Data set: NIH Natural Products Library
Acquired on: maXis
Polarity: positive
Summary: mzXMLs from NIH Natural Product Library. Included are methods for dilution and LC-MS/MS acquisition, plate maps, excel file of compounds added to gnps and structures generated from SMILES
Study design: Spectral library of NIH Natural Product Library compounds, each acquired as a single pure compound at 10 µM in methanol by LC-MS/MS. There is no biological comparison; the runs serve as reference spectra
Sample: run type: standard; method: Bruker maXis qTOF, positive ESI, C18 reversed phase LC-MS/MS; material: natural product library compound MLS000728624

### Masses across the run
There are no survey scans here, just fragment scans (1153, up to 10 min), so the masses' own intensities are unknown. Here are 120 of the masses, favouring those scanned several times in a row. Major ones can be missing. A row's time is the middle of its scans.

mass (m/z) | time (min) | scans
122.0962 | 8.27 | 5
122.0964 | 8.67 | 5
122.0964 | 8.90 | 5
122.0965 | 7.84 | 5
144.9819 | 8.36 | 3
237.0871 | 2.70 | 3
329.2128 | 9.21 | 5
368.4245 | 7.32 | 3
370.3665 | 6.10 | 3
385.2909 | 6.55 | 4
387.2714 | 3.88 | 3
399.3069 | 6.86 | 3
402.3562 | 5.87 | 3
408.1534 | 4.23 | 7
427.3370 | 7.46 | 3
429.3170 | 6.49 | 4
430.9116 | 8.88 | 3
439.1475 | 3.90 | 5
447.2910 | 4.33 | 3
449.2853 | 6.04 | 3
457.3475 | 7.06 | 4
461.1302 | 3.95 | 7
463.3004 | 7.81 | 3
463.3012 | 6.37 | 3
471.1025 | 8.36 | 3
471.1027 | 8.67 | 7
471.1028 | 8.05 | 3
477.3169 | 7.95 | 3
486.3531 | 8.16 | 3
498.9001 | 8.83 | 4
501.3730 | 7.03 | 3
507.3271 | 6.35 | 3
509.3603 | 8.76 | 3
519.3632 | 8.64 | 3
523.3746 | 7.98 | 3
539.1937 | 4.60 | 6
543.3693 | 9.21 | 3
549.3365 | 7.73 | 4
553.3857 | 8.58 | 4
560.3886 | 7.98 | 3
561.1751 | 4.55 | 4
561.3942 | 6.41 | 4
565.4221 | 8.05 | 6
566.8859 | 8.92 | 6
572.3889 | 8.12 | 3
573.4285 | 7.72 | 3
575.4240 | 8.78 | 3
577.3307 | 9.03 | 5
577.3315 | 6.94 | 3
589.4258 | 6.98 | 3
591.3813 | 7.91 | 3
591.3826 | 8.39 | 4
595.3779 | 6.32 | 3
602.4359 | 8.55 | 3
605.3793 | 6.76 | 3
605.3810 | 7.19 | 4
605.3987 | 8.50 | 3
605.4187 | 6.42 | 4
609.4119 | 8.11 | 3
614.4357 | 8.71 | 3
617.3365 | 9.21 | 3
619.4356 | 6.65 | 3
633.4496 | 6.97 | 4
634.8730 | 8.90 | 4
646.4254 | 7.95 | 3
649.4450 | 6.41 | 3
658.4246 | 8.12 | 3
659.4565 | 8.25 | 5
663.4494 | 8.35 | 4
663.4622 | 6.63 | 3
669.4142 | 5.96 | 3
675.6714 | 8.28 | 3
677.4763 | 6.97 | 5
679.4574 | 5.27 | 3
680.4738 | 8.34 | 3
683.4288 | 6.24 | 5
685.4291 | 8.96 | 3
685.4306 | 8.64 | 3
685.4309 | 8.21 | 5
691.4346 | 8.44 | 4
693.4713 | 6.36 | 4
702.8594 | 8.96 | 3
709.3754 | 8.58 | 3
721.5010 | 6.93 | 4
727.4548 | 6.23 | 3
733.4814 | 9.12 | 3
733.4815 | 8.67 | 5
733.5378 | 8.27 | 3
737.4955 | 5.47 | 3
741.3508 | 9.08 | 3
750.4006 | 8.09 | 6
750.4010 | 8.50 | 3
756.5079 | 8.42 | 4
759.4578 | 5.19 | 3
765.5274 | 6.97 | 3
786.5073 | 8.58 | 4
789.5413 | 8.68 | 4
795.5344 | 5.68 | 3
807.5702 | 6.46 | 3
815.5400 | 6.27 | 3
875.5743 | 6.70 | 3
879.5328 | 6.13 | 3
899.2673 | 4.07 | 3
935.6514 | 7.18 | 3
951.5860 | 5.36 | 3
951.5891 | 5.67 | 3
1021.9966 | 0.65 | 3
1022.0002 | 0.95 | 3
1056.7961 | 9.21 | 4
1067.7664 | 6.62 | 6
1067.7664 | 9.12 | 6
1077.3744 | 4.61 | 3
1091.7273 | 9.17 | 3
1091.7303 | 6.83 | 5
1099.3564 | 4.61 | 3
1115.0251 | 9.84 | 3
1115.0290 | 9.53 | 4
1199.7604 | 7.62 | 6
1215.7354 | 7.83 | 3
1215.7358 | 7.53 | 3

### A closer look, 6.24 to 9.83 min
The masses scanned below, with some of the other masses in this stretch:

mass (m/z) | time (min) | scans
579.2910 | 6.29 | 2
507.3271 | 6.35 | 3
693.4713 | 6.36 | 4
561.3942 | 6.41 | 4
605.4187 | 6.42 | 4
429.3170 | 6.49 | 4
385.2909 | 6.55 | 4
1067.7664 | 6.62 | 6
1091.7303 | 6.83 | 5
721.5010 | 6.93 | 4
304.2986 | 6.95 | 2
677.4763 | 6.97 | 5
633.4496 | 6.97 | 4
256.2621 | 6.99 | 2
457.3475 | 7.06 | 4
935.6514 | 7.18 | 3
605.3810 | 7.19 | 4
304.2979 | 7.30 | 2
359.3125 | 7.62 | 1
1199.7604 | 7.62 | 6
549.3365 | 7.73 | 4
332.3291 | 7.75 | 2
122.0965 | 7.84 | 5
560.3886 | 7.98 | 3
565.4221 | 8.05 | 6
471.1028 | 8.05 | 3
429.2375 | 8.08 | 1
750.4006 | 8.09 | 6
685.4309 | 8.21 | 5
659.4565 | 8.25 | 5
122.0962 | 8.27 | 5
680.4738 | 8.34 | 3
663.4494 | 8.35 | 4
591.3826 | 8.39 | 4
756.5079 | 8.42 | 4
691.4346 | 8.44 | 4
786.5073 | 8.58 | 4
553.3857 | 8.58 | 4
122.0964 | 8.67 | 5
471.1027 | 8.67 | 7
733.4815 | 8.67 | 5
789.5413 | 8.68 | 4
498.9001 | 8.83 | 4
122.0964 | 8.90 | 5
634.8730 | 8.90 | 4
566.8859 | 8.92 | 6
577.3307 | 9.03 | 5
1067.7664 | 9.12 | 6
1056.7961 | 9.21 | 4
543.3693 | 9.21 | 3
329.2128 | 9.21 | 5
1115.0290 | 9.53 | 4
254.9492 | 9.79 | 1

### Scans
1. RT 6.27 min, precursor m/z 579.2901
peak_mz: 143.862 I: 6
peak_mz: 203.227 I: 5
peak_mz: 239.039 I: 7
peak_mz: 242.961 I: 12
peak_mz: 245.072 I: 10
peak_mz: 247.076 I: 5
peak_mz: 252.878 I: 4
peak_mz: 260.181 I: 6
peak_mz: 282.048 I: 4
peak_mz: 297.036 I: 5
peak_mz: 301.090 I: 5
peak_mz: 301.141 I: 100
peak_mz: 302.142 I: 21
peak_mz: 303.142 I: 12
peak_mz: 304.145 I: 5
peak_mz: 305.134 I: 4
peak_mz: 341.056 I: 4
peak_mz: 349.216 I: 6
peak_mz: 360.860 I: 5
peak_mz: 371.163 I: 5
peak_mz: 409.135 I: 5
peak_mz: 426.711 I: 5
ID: Tentative composition C32H44NaO8+. This scan alone may not settle the call. Confidence 0.89.
Peak assignments: 371.163: C23H24NaO3+

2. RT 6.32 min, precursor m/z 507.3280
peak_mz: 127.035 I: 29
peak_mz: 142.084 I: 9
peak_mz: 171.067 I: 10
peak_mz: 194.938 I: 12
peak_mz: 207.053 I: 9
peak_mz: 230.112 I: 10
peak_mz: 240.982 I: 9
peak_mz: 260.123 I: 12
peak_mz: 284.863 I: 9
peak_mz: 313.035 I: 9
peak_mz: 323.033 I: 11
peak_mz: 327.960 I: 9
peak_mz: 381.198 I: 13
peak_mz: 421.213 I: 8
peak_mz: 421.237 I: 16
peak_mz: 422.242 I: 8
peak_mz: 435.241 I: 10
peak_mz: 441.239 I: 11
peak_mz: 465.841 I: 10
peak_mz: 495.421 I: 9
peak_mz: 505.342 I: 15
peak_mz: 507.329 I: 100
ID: Tentative composition C29H47O7+. This scan alone may not settle the call.

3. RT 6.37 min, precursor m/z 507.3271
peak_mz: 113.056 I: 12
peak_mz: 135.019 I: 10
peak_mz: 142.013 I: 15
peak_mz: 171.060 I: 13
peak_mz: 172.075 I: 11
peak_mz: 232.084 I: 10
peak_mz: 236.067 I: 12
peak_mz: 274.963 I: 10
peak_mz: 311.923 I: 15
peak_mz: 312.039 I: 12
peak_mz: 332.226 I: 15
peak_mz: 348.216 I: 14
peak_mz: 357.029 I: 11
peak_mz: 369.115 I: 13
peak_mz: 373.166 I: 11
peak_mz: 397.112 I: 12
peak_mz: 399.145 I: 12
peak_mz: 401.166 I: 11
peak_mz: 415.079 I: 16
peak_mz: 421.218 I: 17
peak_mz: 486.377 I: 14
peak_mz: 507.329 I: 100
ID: Tentative composition C29H47O7+. This scan alone may not settle the call. Much of the strong signal is not assigned to this ion.

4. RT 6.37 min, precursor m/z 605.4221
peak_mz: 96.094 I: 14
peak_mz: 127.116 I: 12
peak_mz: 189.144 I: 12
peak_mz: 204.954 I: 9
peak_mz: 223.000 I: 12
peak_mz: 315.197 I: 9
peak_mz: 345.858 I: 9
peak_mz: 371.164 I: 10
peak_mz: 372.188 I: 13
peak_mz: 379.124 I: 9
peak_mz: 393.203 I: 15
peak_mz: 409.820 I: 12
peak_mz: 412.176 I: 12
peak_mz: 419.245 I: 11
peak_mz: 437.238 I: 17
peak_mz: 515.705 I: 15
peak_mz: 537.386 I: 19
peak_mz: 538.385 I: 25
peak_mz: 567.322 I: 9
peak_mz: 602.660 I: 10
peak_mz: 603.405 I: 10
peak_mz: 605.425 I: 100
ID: Tentative composition C30H62NaO10+. This ion alone may not settle the call.

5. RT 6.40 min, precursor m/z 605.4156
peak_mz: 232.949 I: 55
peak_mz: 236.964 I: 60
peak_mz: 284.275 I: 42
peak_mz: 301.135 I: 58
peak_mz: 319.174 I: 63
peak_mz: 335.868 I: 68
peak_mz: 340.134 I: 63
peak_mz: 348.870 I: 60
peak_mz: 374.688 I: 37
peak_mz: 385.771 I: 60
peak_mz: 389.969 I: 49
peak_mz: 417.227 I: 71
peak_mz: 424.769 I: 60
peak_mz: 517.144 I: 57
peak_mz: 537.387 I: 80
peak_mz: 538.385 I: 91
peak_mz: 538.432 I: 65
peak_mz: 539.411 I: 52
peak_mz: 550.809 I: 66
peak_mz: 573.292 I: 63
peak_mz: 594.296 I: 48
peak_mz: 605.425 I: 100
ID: Tentative composition C30H62NaO10+. This ion alone may not settle the call. Much of the strong signal is not assigned to this ion.

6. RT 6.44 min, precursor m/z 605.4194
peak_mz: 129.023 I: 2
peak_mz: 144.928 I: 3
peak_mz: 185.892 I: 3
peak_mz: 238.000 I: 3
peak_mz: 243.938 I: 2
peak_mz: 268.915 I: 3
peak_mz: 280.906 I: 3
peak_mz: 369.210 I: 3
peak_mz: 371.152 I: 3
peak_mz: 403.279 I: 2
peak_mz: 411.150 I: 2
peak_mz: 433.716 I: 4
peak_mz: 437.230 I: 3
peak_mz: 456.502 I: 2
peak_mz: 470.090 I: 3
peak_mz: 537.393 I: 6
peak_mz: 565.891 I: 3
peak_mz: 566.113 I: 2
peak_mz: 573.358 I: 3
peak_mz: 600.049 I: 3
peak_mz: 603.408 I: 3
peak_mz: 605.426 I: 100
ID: Tentative composition C30H62NaO10+. This ion alone may not settle the call.

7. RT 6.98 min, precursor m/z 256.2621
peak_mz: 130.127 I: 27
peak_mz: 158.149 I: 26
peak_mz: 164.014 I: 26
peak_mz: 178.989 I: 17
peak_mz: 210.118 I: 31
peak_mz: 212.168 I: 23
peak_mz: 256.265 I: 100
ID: Tentative composition C16H34NO+. This scan alone may not settle the call. Much of the strong signal is not assigned to this ion.

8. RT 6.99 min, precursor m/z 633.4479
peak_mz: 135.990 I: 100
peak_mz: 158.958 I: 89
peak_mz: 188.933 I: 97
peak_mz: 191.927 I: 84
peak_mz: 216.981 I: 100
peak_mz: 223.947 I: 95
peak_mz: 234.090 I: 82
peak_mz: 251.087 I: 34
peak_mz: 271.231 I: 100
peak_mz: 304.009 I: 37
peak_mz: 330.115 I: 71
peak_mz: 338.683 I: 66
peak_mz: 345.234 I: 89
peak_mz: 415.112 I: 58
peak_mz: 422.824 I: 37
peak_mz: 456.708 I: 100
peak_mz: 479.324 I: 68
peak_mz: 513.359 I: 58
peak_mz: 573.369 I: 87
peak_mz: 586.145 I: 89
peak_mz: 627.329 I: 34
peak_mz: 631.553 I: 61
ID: Tentative composition C34H66O8P+. Much of the strong signal is not assigned to this ion.

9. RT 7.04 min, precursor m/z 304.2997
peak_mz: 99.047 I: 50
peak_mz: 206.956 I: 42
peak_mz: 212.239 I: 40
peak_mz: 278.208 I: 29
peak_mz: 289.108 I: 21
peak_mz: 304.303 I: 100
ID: Tentative composition C21H38N+. Much of the strong signal is not assigned to this ion.

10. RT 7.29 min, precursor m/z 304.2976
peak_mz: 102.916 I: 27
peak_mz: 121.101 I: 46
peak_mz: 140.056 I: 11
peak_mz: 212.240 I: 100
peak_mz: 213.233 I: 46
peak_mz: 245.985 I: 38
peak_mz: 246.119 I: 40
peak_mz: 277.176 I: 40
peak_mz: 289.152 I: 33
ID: Tentatively Benzododecinium, CCCCCCCCCCCC[N+](C)(C)Cc1ccccc1 or a related isomer (C21H38N, [M]+). Much of the strong signal is not assigned to this ion.

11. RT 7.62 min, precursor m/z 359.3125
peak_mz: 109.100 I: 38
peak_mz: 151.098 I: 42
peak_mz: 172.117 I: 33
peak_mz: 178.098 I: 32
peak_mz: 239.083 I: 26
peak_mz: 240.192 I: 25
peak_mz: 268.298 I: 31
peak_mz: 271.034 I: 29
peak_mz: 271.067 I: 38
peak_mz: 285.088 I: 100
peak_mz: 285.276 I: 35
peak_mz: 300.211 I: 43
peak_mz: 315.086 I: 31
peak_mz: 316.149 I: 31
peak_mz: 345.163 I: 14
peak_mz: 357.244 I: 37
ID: Tentative composition C21H43O4+. This scan alone may not settle the call. Much of the strong signal is not assigned to this ion.

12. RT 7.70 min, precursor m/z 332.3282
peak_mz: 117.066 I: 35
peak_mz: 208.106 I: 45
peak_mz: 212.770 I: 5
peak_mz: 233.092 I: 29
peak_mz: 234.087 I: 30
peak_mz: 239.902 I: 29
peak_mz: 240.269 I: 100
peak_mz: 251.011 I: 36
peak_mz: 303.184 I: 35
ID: Tentatively Benzyl-dimethyl-tetradecylammonium, CCCCCCCCCCCCCC[N+](C)(C)Cc1ccccc1 or a related isomer (C23H42N, [M]+). Much of the strong signal is not assigned to this ion.

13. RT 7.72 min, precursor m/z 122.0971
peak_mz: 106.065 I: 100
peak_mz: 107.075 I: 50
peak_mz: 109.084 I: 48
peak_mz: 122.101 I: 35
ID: Tentatively N,N-Dimethylaniline, CN(C)c1ccccc1 or a related isomer (C8H11N, [M+H]+). This scan alone may not settle the call. Confidence 0.52.
Peak assignments: 106.065: C7H8N+ (loss of CH4)
Structure candidates for C8H11N [M+H]+, most likely first: 0.46 N,N-Dimethylaniline, CN(C)c1ccccc1; 0.05 5-Ethyl-2-methylpyridine, CCc1ccc(C)nc1; 0.04 2,4,6-Trimethylpyridine, Cc1cc(C)nc(C)c1; 0.45 something else

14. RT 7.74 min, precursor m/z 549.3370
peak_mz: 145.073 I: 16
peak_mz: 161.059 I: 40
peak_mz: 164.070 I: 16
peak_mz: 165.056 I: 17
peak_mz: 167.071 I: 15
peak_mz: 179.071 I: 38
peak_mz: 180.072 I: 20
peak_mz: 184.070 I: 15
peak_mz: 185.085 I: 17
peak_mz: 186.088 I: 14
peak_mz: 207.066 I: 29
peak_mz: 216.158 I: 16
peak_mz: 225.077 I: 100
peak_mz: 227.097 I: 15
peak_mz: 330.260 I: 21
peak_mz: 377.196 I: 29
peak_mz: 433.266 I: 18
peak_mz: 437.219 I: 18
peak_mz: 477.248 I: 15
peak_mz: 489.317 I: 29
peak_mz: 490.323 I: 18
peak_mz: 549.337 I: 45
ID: Losses from the precursor: C2H4O2 to 489.317.

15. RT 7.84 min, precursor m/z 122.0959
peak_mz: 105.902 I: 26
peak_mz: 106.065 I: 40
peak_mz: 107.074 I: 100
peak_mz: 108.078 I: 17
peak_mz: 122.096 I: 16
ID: Tentatively N,N-Dimethylaniline, CN(C)c1ccccc1 (C8H11N, [M+H]+). Confidence 0.57. Class: Pyridines and derivatives.
Peak assignments: 122.096: C8H12N+ (precursor); 106.065: C7H8N+ (loss of CH4)
Structure candidates for C8H11N [M+H]+, most likely first: 0.57 N,N-Dimethylaniline, CN(C)c1ccccc1; 0.05 2,4,6-Trimethylpyridine, Cc1cc(C)nc(C)c1; 0.38 something else

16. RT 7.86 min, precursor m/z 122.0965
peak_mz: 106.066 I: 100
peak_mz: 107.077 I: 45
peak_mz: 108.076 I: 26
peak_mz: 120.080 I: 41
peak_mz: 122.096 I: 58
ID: Tentatively N,N-Dimethylaniline, CN(C)c1ccccc1 (C8H11N, [M+H]+).

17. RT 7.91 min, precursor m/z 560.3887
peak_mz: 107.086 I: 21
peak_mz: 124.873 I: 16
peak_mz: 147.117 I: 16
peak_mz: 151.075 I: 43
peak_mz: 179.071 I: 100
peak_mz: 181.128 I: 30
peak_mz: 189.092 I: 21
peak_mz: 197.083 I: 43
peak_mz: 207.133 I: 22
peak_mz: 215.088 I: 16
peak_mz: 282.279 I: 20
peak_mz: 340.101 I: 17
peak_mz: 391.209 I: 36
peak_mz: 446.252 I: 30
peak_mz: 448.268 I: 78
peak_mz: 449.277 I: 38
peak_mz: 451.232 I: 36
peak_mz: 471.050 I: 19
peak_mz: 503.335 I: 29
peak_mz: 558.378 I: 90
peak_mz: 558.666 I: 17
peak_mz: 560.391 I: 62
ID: Tentative composition C31H55NNaO6+. This scan alone may not settle the call. Confidence 0.66.
Peak assignments: 560.391: C31H55NNaO6+ (precursor); 503.335: C28H48NaO6+ (loss of C3H7N); 448.268: C23H39NNaO6+; 446.252: C23H37NNaO6+; 391.209: C20H32NaO6+; 282.279: C18H36NO+; 197.083: C10H13O4+; 189.092: C12H13O2+; 179.071: C10H11O3+; 147.117: C11H15+; 107.086: C8H11+

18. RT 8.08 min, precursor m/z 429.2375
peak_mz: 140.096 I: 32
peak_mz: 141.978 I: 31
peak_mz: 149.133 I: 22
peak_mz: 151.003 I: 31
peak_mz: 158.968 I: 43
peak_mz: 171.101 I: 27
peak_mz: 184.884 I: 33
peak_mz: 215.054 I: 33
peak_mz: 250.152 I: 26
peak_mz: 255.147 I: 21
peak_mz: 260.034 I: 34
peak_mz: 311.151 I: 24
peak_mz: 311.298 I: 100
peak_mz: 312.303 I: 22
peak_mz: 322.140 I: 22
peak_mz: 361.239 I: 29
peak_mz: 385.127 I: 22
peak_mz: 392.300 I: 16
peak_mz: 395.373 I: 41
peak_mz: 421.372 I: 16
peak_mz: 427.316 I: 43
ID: Tentative composition C24H38KO4+. This ion alone may not settle the call. Much of the strong signal is not assigned to this ion.

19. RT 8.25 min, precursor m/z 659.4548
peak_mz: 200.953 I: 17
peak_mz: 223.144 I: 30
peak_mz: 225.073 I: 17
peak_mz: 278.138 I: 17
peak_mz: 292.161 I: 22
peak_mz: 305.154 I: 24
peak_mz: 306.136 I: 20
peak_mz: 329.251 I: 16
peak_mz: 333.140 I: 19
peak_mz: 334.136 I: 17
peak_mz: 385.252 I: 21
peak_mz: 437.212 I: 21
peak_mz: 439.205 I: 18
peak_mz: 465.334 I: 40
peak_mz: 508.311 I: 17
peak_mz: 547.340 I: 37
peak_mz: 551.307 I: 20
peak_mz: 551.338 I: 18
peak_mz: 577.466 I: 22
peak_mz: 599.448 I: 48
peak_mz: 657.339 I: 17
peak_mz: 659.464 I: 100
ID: Tentative composition C36H64N2NaO7+. This spectrum alone may not be enough to confirm it. Confidence 0.59.
Peak assignments: 659.464: C36H64N2NaO7+ (precursor); 547.340: C28H48N2NaO7+; 385.252: C21H34N2NaO3+; 329.251: C22H33O2+

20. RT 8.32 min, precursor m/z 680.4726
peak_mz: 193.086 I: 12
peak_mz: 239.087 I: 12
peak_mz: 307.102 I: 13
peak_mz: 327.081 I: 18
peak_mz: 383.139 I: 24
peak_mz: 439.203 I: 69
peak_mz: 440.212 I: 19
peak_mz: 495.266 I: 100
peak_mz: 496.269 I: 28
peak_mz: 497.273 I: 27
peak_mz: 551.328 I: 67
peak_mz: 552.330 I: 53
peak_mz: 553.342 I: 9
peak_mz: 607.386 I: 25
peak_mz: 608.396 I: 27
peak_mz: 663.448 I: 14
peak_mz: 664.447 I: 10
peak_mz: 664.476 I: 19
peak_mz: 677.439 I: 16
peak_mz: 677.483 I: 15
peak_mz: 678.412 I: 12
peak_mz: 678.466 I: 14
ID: The ion is C42H67NO4P+. Confidence 0.94. Class: Organic phosphoric acids and derivatives.
Peak assignments: 664.447: C41H63NO4P+ (loss of CH4); 663.448: C42H64O4P+ (loss of NH3); 607.386: C38H56O4P+ (loss of C4H11N); 553.342: C34H50O4P+; 552.330: C33H47NO4P+; 551.328: C34H48O4P+; 495.266: C30H40O4P+; 439.203: C26H32O4P+; 383.139: C22H24O4P+

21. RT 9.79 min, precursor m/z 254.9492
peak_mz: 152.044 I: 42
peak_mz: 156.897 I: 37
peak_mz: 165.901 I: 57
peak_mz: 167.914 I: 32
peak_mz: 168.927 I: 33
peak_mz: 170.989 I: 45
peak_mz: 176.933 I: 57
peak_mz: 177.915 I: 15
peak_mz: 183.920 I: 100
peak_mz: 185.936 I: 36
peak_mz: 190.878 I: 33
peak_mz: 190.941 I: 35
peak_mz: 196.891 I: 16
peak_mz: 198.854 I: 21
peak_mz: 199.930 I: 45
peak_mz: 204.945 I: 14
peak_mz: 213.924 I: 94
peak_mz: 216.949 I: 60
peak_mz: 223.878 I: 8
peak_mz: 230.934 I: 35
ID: Tentative composition C7H6Cl3N2O2+. Much of the strong signal is not assigned to this ion.

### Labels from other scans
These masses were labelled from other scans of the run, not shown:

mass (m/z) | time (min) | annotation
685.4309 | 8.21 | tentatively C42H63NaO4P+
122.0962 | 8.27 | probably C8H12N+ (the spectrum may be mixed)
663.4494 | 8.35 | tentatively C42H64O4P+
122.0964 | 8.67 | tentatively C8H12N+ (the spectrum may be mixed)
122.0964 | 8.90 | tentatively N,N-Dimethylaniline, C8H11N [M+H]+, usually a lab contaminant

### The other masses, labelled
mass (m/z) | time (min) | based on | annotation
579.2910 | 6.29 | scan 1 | tentatively C32H44NaO8+
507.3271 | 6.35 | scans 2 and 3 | tentatively C29H47O7+, in a PEG-type series, so probably a contaminant
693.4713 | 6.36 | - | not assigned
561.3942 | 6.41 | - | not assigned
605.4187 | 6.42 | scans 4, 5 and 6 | tentatively C30H62NaO10+
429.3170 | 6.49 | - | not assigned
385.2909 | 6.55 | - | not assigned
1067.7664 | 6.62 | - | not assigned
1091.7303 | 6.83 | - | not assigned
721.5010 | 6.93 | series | probably an ethoxylated polymer, one of a series with steps of C2H4O
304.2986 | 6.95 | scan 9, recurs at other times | tentatively C21H38N+ (the spectrum may be mixed) (perhaps background, or a peak's tail)
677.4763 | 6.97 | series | probably an ethoxylated polymer, one of a series with steps of C2H4O
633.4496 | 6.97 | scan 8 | tentatively C34H66O8P+ (the spectrum may be mixed), in a PEG-type series, so probably a contaminant
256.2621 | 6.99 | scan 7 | tentatively C16H34NO+ (the spectrum may be mixed)
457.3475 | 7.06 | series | probably an ethoxylated polymer, one of a series with steps of C2H4O
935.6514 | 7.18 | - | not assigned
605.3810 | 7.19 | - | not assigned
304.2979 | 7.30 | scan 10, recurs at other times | tentatively Benzododecinium or an isomer, C21H38N [M]+ (the spectrum may be mixed), usually a lab contaminant (perhaps background, or a peak's tail)
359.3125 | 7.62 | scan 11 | tentatively C21H43O4+ (the spectrum may be mixed)
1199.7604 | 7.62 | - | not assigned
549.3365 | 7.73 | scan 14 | not assigned
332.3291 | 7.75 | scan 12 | tentatively Benzyl-dimethyl-tetradecylammonium or an isomer, C23H42N [M]+ (the spectrum may be mixed), usually a lab contaminant
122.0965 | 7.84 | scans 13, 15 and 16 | tentatively N,N-Dimethylaniline or an isomer, C8H11N [M+H]+, usually a lab contaminant
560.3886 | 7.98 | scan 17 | tentatively C31H55NNaO6+
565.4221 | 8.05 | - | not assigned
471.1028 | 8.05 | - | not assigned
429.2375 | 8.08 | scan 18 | tentatively C24H38KO4+ (the spectrum may be mixed)
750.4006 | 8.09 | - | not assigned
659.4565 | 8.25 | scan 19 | tentatively C36H64N2NaO7+
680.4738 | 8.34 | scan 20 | C42H67NO4P+
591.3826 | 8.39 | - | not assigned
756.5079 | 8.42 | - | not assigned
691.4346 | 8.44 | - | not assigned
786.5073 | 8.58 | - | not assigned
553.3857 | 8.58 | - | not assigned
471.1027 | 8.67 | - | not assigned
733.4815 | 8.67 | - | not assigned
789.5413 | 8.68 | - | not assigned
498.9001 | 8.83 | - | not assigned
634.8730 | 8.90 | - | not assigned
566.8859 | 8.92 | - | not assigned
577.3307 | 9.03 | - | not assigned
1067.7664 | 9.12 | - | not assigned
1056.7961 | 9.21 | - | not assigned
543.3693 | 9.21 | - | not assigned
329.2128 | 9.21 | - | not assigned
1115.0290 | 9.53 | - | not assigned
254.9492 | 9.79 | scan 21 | tentatively C7H6Cl3N2O2+ (the spectrum may be mixed)